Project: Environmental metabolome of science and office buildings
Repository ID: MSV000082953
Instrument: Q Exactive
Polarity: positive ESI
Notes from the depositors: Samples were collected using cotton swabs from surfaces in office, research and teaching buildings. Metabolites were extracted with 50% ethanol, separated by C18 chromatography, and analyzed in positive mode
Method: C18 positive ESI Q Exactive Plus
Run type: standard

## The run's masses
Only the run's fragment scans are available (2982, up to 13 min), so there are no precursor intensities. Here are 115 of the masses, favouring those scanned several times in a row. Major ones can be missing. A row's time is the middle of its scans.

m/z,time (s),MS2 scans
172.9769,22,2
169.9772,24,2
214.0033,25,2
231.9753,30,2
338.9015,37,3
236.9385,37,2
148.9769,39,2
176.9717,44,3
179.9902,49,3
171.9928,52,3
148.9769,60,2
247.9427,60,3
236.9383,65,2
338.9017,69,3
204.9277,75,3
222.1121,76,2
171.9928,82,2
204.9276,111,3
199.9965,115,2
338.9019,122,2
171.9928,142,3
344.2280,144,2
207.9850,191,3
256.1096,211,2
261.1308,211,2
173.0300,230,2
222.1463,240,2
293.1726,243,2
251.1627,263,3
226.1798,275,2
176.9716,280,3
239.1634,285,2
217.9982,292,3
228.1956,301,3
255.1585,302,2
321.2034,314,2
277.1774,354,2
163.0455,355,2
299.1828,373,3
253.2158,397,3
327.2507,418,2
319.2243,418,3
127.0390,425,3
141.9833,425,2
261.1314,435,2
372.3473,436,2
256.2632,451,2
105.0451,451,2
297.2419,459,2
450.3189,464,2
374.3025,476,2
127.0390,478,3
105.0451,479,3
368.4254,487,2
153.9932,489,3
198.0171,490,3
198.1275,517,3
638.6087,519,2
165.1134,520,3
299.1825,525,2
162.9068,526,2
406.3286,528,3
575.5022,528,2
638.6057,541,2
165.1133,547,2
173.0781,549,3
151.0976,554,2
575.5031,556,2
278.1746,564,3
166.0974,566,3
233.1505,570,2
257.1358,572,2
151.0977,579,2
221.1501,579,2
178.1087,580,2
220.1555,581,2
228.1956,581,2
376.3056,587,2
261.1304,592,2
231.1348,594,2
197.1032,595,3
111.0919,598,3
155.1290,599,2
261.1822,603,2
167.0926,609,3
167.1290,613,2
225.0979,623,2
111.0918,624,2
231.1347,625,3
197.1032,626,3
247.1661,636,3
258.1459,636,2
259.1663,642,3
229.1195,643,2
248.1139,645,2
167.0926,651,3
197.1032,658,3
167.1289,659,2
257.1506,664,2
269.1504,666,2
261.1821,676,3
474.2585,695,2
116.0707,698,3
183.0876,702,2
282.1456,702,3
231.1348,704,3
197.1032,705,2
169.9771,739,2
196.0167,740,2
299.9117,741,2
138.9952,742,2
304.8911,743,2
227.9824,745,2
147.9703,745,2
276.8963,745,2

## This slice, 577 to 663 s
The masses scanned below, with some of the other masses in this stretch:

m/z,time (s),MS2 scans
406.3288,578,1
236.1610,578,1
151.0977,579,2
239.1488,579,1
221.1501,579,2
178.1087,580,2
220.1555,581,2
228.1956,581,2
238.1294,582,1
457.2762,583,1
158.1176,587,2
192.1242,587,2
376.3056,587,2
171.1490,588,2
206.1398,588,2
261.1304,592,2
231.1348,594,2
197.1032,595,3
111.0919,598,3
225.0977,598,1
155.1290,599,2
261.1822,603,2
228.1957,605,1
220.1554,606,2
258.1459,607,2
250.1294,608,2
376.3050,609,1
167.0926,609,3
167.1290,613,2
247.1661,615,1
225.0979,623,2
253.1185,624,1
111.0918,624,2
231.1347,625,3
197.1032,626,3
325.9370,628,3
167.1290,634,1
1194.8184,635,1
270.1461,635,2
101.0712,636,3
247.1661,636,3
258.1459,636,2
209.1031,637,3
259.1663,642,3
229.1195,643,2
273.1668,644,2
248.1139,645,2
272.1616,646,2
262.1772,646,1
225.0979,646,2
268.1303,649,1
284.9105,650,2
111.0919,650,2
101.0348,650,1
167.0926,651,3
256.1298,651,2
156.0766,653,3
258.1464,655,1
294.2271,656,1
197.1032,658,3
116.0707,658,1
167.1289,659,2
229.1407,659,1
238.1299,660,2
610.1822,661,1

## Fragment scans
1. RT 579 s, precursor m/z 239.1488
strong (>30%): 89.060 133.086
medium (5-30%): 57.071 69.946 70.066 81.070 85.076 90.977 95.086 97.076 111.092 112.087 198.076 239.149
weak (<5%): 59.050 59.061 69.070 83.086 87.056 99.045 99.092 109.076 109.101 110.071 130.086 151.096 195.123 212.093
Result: Tentatively pentaethylene glycol, OCCOCCOCCOCCOCCO or a related isomer (C10H22O6, [M+H]+).
Ranked candidates for C10H22O6 [M+H]+: pentaethylene glycol, OCCOCCOCCOCCOCCO, p=0.43 | not listed, p=0.57
Fragment ions: 239.149 C10H23O6+ (precursor) | 151.096 C6H15O4+ (C4H8O2 lost) | 133.086 C6H13O3+ (C4H10O3 lost) | 109.101 C8H13+ | 99.045 C5H7O2+ | 95.086 C7H11+ | 89.060 C4H9O2+ (C6H14O4 lost) | 83.086 C6H11+ | 81.070 C6H9+ | 69.070 C5H9+ | 57.071 C4H9+ (C6H14O6 lost)

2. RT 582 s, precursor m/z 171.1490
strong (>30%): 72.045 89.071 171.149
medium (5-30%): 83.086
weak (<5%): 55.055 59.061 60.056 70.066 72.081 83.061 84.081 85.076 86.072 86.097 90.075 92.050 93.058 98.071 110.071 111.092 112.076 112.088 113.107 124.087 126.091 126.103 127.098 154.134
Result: [M+H]+ of C9H18N2O; best candidate, uncertain: 3-Cyclohexyl-1,1-dimethylurea, CN(C)C(=O)NC1CCCCC1.
Ranked candidates for C9H18N2O [M+H]+: 3-Cyclohexyl-1,1-dimethylurea, CN(C)C(=O)NC1CCCCC1, p=0.66 | not listed, p=0.34
Fragment ions: 171.149 C9H19N2O+ (precursor) | 113.107 C6H13N2+ (C3H6O lost) | 89.071 C3H9N2O+ (C6H10 lost) | 83.086 C6H11+ (C3H8N2O lost) | 72.045 C3H6NO+ (C6H13N lost) | 59.061 C2H7N2+ (C7H12O lost) | 55.055 C4H7+ (C5H12N2O lost)

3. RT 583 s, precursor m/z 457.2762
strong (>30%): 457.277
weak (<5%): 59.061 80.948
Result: Best ion formula, uncertain: C28H41O3S+. A better scan would help confirm this.

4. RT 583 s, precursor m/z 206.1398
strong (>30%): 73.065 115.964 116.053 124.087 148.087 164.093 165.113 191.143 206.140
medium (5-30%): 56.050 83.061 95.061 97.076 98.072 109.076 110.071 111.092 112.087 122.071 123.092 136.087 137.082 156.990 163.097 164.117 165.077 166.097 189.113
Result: Composition C10H16N5+; not identified further. A better scan would help confirm this.
Fragment ions: 206.140 C10H16N5+ (precursor) | 189.113 C10H13N4+ (NH3 lost) | 165.113 C8H13N4+ (C2H3N lost) | 164.093 C7H10N5+ (C3H6 lost) | 163.097 C8H11N4+ (C2H5N lost) | 148.087 C8H10N3+ (C2H6N2 lost) | 137.082 C6H9N4+ (C4H7N lost) | 136.087 C7H10N3+ (C3H6N2 lost) | 124.087 C6H10N3+ (C4H6N2 lost) | 123.092 C7H11N2+ (C3H5N3 lost) | 122.071 C6H8N3+ (C4H8N2 lost) | 112.087 C5H10N3+ (C5H6N2 lost) | 111.092 C6H11N2+ (C4H5N3 lost) | 110.071 C5H8N3+ (C5H8N2 lost) | 109.076 C6H9N2+ (C4H7N3 lost) | 98.072 C4H8N3+ (C6H8N2 lost) | 97.076 C5H9N2+ (C5H7N3 lost) | 95.061 C5H7N2+ (C5H9N3 lost) | 83.061 C4H7N2+ (C6H9N3 lost) | 56.050 C3H6N+ (C7H10N4 lost)

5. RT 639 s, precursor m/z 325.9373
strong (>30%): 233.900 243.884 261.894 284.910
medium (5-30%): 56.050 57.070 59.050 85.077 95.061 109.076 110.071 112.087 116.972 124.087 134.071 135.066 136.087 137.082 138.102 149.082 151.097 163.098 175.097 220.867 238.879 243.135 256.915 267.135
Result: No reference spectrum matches. Formula: undetermined. Low-mass fragments fit 124.087 C6H10N3+, 112.087 C5H10N3+, 110.071 C5H8N3+, 109.076 C6H9N2+, 95.061 C5H7N2+, 85.077 C4H9N2+, 59.050 C3H7O+, 57.070 C4H9+, 56.050 C3H6N+. Commonly read as 110.071 (histidine immonium), though other structures fit.

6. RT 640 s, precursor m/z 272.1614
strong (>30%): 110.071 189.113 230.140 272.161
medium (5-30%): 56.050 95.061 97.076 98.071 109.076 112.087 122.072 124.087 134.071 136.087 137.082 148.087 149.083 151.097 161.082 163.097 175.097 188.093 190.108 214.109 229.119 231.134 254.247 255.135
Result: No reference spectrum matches. Formula: undetermined. Precursor loses NH3 to 255.135. Low-mass fragments fit 161.082 C8H9N4+, 136.087 C7H10N3+, 124.087 C6H10N3+, 122.072 C6H8N3+, 112.087 C5H10N3+, 110.071 C5H8N3+, 109.076 C6H9N2+, 98.071 C4H8N3+, 97.076 C5H9N2+, 95.061 C5H7N2+, 56.050 C3H6N+. Commonly read as 110.071 (histidine immonium), though other structures fit.

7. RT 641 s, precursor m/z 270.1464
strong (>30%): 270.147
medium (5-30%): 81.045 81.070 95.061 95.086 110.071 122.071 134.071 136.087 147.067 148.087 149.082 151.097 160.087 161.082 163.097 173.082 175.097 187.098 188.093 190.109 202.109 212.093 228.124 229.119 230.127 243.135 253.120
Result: Best ion formula, uncertain: C13H16N7+.
Fragment ions: 270.147 C13H16N7+ (precursor) | 253.120 C13H13N6+ (NH3 lost) | 243.135 C12H15N6+ (HCN lost) | 230.127 C11H14N6+• | 229.119 C11H13N6+ (C2H3N lost) | 228.124 C12H14N5+ (CH2N2 lost) | 212.093 C11H10N5+ (C2H6N2 lost) | 202.109 C10H12N5+ (C3H4N2 lost) | 190.109 C9H12N5+ (C4H4N2 lost) | 188.093 C9H10N5+ (C4H6N2 lost) | 187.098 C10H11N4+ (C3H5N3 lost) | 175.097 C9H11N4+ (C4H5N3 lost) | 173.082 C9H9N4+ (C4H7N3 lost) | 163.097 C8H11N4+ (C5H5N3 lost) | 161.082 C8H9N4+ (C5H7N3 lost) | 160.087 C9H10N3+ (C4H6N4 lost) | 151.097 C7H11N4+ (C6H5N3 lost) | 149.082 C7H9N4+ (C6H7N3 lost) | 148.087 C8H10N3+ (C5H6N4 lost) | 147.067 C7H7N4+ (C6H9N3 lost) | 136.087 C7H10N3+ (C6H6N4 lost) | 134.071 C7H8N3+ (C6H8N4 lost) | 122.071 C6H8N3+ (C7H8N4 lost) | 110.071 C5H8N3+ (C8H8N4 lost) | 95.086 C7H11+ (C6H5N7 lost) | 95.061 C5H7N2+ (C8H9N5 lost) | 81.070 C6H9+ (C7H7N7 lost) | 81.045 C4H5N2+ (C9H11N5 lost)

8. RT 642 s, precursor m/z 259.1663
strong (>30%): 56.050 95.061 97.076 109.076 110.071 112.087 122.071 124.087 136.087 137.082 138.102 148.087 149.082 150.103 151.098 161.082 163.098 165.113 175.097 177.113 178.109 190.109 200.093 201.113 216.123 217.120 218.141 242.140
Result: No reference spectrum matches. Formula: undetermined. Precursor loses NH3 to 242.140, C3H6 to 217.120, C3H9N to 200.093. Low-mass fragments fit 150.103 C8H12N3+, 148.087 C8H10N3+, 138.102 C7H12N3+, 136.087 C7H10N3+, 124.087 C6H10N3+, 122.071 C6H8N3+, 112.087 C5H10N3+, 110.071 C5H8N3+, 109.076 C6H9N2+, 97.076 C5H9N2+, 95.061 C5H7N2+, 56.050 C3H6N+. Commonly read as 110.071 (histidine immonium), though other structures fit.

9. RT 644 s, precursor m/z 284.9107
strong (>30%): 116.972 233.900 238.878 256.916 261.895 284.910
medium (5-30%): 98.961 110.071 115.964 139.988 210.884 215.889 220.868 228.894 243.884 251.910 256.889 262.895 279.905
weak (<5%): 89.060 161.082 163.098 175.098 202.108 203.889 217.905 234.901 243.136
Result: Likely inorganic or metal-containing ion.

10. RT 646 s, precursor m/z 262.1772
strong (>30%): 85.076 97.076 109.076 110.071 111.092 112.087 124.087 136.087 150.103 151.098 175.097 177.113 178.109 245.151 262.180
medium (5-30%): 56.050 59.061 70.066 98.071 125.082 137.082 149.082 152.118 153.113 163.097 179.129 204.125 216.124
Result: Best ion formula, uncertain: C14H25NNaO2+. This ion alone may not settle the call.
Fragment ions: 262.180 C14H25NNaO2+ (precursor) | 245.151 C14H22NaO2+ (NH3 lost) | 70.066 C4H8N+ (C10H17NaO2 lost) | 56.050 C3H6N+

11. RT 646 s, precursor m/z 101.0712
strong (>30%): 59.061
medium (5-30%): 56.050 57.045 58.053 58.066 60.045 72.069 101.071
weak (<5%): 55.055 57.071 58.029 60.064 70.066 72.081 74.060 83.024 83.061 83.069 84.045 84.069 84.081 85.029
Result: C4H9N2O+; most likely C4H8N2O as [M+H]+. No structure assigned.
Fragment ions: 101.071 C4H9N2O+ (precursor) | 60.045 C2H6NO+ (C2H3N lost) | 59.061 C2H7N2+ (C2H2O lost) | 58.066 C3H8N+ (HNCO lost) | 57.045 C2H5N2+ (C2H4O lost) | 56.050 C3H6N+ (CH3NO lost)

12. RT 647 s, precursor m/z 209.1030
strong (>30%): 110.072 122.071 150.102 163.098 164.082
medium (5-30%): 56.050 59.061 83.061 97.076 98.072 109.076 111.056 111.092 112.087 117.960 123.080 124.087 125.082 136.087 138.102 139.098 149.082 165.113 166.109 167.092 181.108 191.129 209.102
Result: Best ion formula, uncertain: C9H13N4O2+.
Fragment ions: 209.102 C9H13N4O2+ (precursor) | 181.108 C8H13N4O+ (CO lost) | 167.092 C7H11N4O+ (C2H2O lost) | 165.113 C8H13N4+ (CO2 lost) | 164.082 C8H10N3O+ (CH3NO lost) | 163.098 C8H11N4+ (CH2O2 lost) | 150.102 C8H12N3+ (CHNO2 lost) | 149.082 C7H9N4+ (C2H4O2 lost) | 139.098 C6H11N4+ (C3H2O2 lost) | 138.102 C7H12N3+ (C2HNO2 lost) | 136.087 C7H10N3+ (C2H3NO2 lost) | 125.082 C5H9N4+ (C4H4O2 lost) | 124.087 C6H10N3+ (C3H3NO2 lost) | 123.080 C6H9N3+• | 122.071 C6H8N3+ (C3H5NO2 lost) | 112.087 C5H10N3+ (C4H3NO2 lost) | 111.092 C6H11N2+ (C3H2N2O2 lost) | 111.056 C5H7N2O+ (C4H6N2O lost) | 110.072 C5H8N3+ (C4H5NO2 lost) | 109.076 C6H9N2+ (C3H4N2O2 lost) | 98.072 C4H8N3+ (C5H5NO2 lost) | 97.076 C5H9N2+ (C4H4N2O2 lost) | 83.061 C4H7N2+ (C5H6N2O2 lost) | 59.061 C2H7N2+ (C7H6N2O2 lost) | 56.050 C3H6N+ (C6H7N3O2 lost)

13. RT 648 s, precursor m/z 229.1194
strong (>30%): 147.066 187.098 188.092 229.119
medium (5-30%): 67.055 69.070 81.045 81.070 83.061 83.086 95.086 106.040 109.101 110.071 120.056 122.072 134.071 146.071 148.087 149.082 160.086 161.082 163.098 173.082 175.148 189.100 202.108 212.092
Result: Best ion formula, uncertain: C11H13N6+. This spectrum alone may not be enough to confirm it.
Fragment ions: 229.119 C11H13N6+ (precursor) | 212.092 C11H10N5+ (NH3 lost) | 202.108 C10H12N5+ (HCN lost) | 187.098 C10H11N4+ (CH2N2 lost) | 173.082 C9H9N4+ (C2H4N2 lost) | 163.098 C8H11N4+ (C3H2N2 lost) | 161.082 C8H9N4+ (C3H4N2 lost) | 160.086 C9H10N3+ (C2H3N3 lost) | 149.082 C7H9N4+ (C4H4N2 lost) | 148.087 C8H10N3+ (C3H3N3 lost) | 147.066 C7H7N4+ (C4H6N2 lost) | 146.071 C8H8N3+ (C3H5N3 lost) | 134.071 C7H8N3+ (C4H5N3 lost) | 122.072 C6H8N3+ (C5H5N3 lost) | 120.056 C6H6N3+ (C5H7N3 lost) | 110.071 C5H8N3+ (C6H5N3 lost) | 106.040 C5H4N3+ (C6H9N3 lost) | 95.086 C7H11+ (C4H2N6 lost) | 83.061 C4H7N2+ (C7H6N4 lost) | 81.070 C6H9+ (C5H4N6 lost) | 81.045 C4H5N2+ (C7H8N4 lost) | 69.070 C5H9+ (C6H4N6 lost) | 67.055 C5H7+ (C6H6N6 lost)

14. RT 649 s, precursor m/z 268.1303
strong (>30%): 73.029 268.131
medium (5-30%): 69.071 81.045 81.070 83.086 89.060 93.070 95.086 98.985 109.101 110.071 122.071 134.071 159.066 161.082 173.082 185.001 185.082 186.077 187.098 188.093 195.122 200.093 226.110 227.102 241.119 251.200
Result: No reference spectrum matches. Formula: undetermined. Precursor loses HCN to 241.119. Low-mass fragments fit 134.071 C7H8N3+, 122.071 C6H8N3+, 110.071 C5H8N3+, 109.101 C8H13+, 95.086 C7H11+, 93.070 C7H9+, 89.060 C4H9O2+, 83.086 C6H11+, 81.070 C6H9+, 81.045 C4H5N2+, 73.029 C3H5O2+, 69.071 C5H9+. Commonly read as 110.071 (histidine immonium), 89.060 (polyethylene glycol unit), though other structures fit.

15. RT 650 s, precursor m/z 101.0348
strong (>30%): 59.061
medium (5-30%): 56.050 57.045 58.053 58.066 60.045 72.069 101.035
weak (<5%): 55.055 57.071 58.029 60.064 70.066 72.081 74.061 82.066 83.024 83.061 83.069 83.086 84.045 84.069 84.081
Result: C3H5N2O2+; most likely C3H4N2O2 as [M+H]+. No structure assigned. Much of the strong signal is not assigned to this ion.

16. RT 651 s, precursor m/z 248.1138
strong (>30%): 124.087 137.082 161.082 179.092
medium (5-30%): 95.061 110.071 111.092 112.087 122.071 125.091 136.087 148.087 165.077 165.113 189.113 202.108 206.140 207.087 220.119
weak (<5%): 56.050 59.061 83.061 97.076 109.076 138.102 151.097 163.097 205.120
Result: Best ion formula, uncertain: C11H14N5O2+.
Fragment ions: 220.119 C10H14N5O+ (CO lost) | 207.087 C9H11N4O2+ (C2H3N lost) | 202.108 C10H12N5+ (CH2O2 lost) | 189.113 C10H13N4+ (CHNO2 lost) | 179.092 C8H11N4O+ (C3H3NO lost) | 165.113 C8H13N4+ (C3HNO2 lost) | 165.077 C7H9N4O+ (C4H5NO lost) | 161.082 C8H9N4+ (C3H5NO2 lost) | 151.097 C7H11N4+ (C4H3NO2 lost) | 148.087 C8H10N3+ (C3H4N2O2 lost) | 138.102 C7H12N3+ (C4H2N2O2 lost) | 137.082 C6H9N4+ (C5H5NO2 lost) | 136.087 C7H10N3+ (C4H4N2O2 lost) | 124.087 C6H10N3+ (C5H4N2O2 lost) | 122.071 C6H8N3+ (C5H6N2O2 lost) | 112.087 C5H10N3+ (C6H4N2O2 lost) | 111.092 C6H11N2+ (C5H3N3O2 lost) | 110.071 C5H8N3+ (C6H6N2O2 lost) | 109.076 C6H9N2+ (C5H5N3O2 lost) | 97.076 C5H9N2+ (C6H5N3O2 lost) | 95.061 C5H7N2+ (C6H7N3O2 lost) | 83.061 C4H7N2+ (C7H7N3O2 lost) | 59.061 C2H7N2+ (C9H7N3O2 lost) | 56.050 C3H6N+ (C8H8N4O2 lost)

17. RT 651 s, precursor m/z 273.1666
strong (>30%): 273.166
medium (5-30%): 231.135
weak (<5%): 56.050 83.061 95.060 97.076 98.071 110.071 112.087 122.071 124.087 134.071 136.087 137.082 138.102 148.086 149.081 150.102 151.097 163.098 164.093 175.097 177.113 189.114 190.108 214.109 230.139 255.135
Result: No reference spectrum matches. Formula: undetermined. Low-mass fragments fit 150.102 C8H12N3+, 136.087 C7H10N3+, 134.071 C7H8N3+, 124.087 C6H10N3+, 122.071 C6H8N3+, 112.087 C5H10N3+, 110.071 C5H8N3+, 98.071 C4H8N3+, 97.076 C5H9N2+, 95.060 C5H7N2+, 56.050 C3H6N+. Commonly read as 110.071 (histidine immonium), though other structures fit.

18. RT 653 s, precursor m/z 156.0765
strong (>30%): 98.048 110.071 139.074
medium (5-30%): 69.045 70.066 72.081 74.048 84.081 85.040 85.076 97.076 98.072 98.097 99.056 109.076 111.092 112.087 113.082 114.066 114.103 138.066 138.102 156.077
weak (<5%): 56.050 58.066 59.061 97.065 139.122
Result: Likely histidine, NC(Cc1c[nH]cn1)C(=O)O (C6H9N3O2, [M+H]+).
Ranked candidates for C6H9N3O2 [M+H]+: histidine, NC(Cc1c[nH]cn1)C(=O)O, p=0.76 | not listed, p=0.24
Fragment ions: 156.077 C6H10N3O2+ (precursor) | 139.074 C6H9N3O+• | 138.066 C6H8N3O+ (H2O lost) | 114.066 C4H8N3O+ (C2H2O lost) | 112.087 C5H10N3+ (CO2 lost) | 110.071 C5H8N3+ histidine immonium | 99.056 C4H7N2O+ (C2H3NO lost) | 98.072 C4H8N3+ (C2H2O2 lost) | 97.076 C5H9N2+ (CHNO2 lost) | 85.076 C4H9N2+ (C2HNO2 lost) | 85.040 C3H5N2O+ (C3H5NO lost) | 84.081 C5H10N+ (CN2O2 lost) | 72.081 C4H10N+ (C2N2O2 lost) | 70.066 C4H8N+ (C2H2N2O2 lost) | 69.045 C3H5N2+ (C3H5NO2 lost) | 59.061 C2H7N2+ (C4H3NO2 lost) | 58.066 C3H8N+ (C3H2N2O2 lost) | 56.050 C3H6N+ (C3H4N2O2 lost)

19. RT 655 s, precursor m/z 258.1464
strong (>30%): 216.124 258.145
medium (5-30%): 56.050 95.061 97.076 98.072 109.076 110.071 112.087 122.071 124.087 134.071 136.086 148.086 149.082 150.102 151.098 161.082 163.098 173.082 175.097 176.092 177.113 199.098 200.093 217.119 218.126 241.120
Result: Best ion formula, uncertain: C12H16N7+. This ion alone may not settle the call.
Fragment ions: 258.145 C12H16N7+ (precursor) | 241.120 C12H13N6+ (NH3 lost) | 216.124 C11H14N5+ (CH2N2 lost) | 200.093 C10H10N5+ (C2H6N2 lost) | 199.098 C11H11N4+ (CH5N3 lost) | 176.092 C8H10N5+ (C4H6N2 lost) | 175.097 C9H11N4+ (C3H5N3 lost) | 173.082 C9H9N4+ (C3H7N3 lost) | 163.098 C8H11N4+ (C4H5N3 lost) | 161.082 C8H9N4+ (C4H7N3 lost) | 151.098 C7H11N4+ (C5H5N3 lost) | 150.102 C8H12N3+ (C4H4N4 lost) | 149.082 C7H9N4+ (C5H7N3 lost) | 136.086 C7H10N3+ (C5H6N4 lost) | 134.071 C7H8N3+ (C5H8N4 lost) | 124.087 C6H10N3+ (C6H6N4 lost) | 122.071 C6H8N3+ (C6H8N4 lost) | 112.087 C5H10N3+ (C7H6N4 lost) | 110.071 C5H8N3+ (C7H8N4 lost) | 109.076 C6H9N2+ (C6H7N5 lost) | 98.072 C4H8N3+ (C8H8N4 lost) | 97.076 C5H9N2+ (C7H7N5 lost) | 95.061 C5H7N2+ (C7H9N5 lost) | 56.050 C3H6N+

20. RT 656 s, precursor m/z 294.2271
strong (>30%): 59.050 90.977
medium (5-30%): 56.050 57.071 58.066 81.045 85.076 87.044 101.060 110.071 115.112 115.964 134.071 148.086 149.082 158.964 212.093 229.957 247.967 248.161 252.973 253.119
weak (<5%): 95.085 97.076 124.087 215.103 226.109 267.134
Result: Best ion formula, uncertain: C14H32NO5+.
Fragment ions: 149.082 C6H13O4+ (C8H19NO lost) | 115.112 C7H15O+ (C7H17NO4 lost) | 101.060 C5H9O2+ | 95.085 C7H11+ | 87.044 C4H7O2+ | 59.050 C3H7O+ | 57.071 C4H9+

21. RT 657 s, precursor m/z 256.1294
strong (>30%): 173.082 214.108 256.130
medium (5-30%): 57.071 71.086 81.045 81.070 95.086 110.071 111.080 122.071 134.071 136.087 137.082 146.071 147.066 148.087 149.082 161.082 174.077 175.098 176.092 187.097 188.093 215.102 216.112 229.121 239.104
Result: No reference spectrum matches. Formula: undetermined. Precursor loses NH3 to 239.104, C6H10O4 to 110.071. Low-mass fragments fit 148.087 C8H10N3+, 136.087 C7H10N3+, 134.071 C7H8N3+, 122.071 C6H8N3+, 110.071 C5H8N3+, 95.086 C7H11+, 81.070 C6H9+, 81.045 C4H5N2+, 71.086 C5H11+, 57.071 C4H9+. Commonly read as 110.071 (histidine immonium), though other structures fit.

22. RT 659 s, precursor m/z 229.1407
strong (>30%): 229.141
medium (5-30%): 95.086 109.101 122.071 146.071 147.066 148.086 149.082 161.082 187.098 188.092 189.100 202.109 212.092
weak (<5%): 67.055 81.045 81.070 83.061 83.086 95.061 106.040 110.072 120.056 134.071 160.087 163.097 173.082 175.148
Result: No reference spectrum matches. Formula: undetermined. Low-mass fragments fit 148.086 C8H10N3+, 134.071 C7H8N3+, 122.071 C6H8N3+, 120.056 C6H6N3+, 110.072 C5H8N3+, 95.061 C5H7N2+. Commonly read as 110.072 (histidine immonium), though other structures fit.

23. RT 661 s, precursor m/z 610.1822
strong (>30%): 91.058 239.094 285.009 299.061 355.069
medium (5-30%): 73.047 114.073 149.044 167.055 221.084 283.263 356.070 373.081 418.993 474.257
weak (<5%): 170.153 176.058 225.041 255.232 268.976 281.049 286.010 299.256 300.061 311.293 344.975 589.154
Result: Likely siloxane background ion.

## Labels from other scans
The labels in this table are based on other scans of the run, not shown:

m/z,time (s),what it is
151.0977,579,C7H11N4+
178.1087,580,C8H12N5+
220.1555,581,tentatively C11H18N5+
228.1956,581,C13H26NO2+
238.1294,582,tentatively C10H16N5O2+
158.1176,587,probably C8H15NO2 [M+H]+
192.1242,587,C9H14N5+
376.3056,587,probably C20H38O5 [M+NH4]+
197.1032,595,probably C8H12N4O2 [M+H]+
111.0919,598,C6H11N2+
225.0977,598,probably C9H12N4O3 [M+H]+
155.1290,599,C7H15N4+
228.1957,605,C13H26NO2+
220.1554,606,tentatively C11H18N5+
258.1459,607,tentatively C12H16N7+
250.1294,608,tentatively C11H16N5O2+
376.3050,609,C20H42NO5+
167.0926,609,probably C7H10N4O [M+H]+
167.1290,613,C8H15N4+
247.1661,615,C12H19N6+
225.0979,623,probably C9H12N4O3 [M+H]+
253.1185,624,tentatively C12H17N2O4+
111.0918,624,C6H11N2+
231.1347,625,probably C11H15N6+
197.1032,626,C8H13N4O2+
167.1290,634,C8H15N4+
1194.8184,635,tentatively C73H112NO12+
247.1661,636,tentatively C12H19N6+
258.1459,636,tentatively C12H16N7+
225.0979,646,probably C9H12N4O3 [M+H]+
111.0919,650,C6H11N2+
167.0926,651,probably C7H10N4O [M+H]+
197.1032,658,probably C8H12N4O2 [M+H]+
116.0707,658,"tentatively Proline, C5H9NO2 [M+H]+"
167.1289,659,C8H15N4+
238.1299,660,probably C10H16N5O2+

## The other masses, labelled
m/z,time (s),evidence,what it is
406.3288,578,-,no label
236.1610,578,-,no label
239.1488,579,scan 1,"tentatively pentaethylene glycol or an isomer, C10H22O6 [M+H]+, usually a lab contaminant"
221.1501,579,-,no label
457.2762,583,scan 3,tentatively C28H41O3S+
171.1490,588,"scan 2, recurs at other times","tentatively 3-Cyclohexyl-1,1-dimethylurea, C9H18N2O [M+H]+ (perhaps background, or a peak's tail)"
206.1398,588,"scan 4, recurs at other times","probably C10H16N5+ (perhaps background, or a peak's tail)"
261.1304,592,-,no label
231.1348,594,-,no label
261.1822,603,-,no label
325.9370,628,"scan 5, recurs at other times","no label (perhaps background, or a peak's tail)"
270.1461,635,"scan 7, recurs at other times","tentatively C13H16N7+ (perhaps background, or a peak's tail)"
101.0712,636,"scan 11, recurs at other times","probably C4H8N2O [M+H]+ (perhaps background, or a peak's tail)"
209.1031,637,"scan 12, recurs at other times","tentatively C9H13N4O2+ (perhaps background, or a peak's tail)"
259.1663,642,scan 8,no label
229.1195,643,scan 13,tentatively C11H13N6+
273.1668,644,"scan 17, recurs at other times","no label (perhaps background, or a peak's tail)"
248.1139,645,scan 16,tentatively C11H14N5O2+
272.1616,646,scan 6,no label
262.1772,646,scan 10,tentatively C14H25NNaO2+
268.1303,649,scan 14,no label
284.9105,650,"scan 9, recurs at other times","probably an inorganic or metal-containing ion (perhaps background, or a peak's tail)"
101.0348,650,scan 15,probably C3H4N2O2 [M+H]+ (the spectrum may be mixed)
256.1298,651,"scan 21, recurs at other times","no label (perhaps background, or a peak's tail)"
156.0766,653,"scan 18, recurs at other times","likely histidine, C6H9N3O2 [M+H]+ (perhaps background, or a peak's tail)"
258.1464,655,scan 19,tentatively C12H16N7+
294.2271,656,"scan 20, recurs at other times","tentatively C14H32NO5+ (perhaps background, or a peak's tail)"
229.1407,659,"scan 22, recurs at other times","no label (perhaps background, or a peak's tail)"
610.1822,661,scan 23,probably a siloxane background ion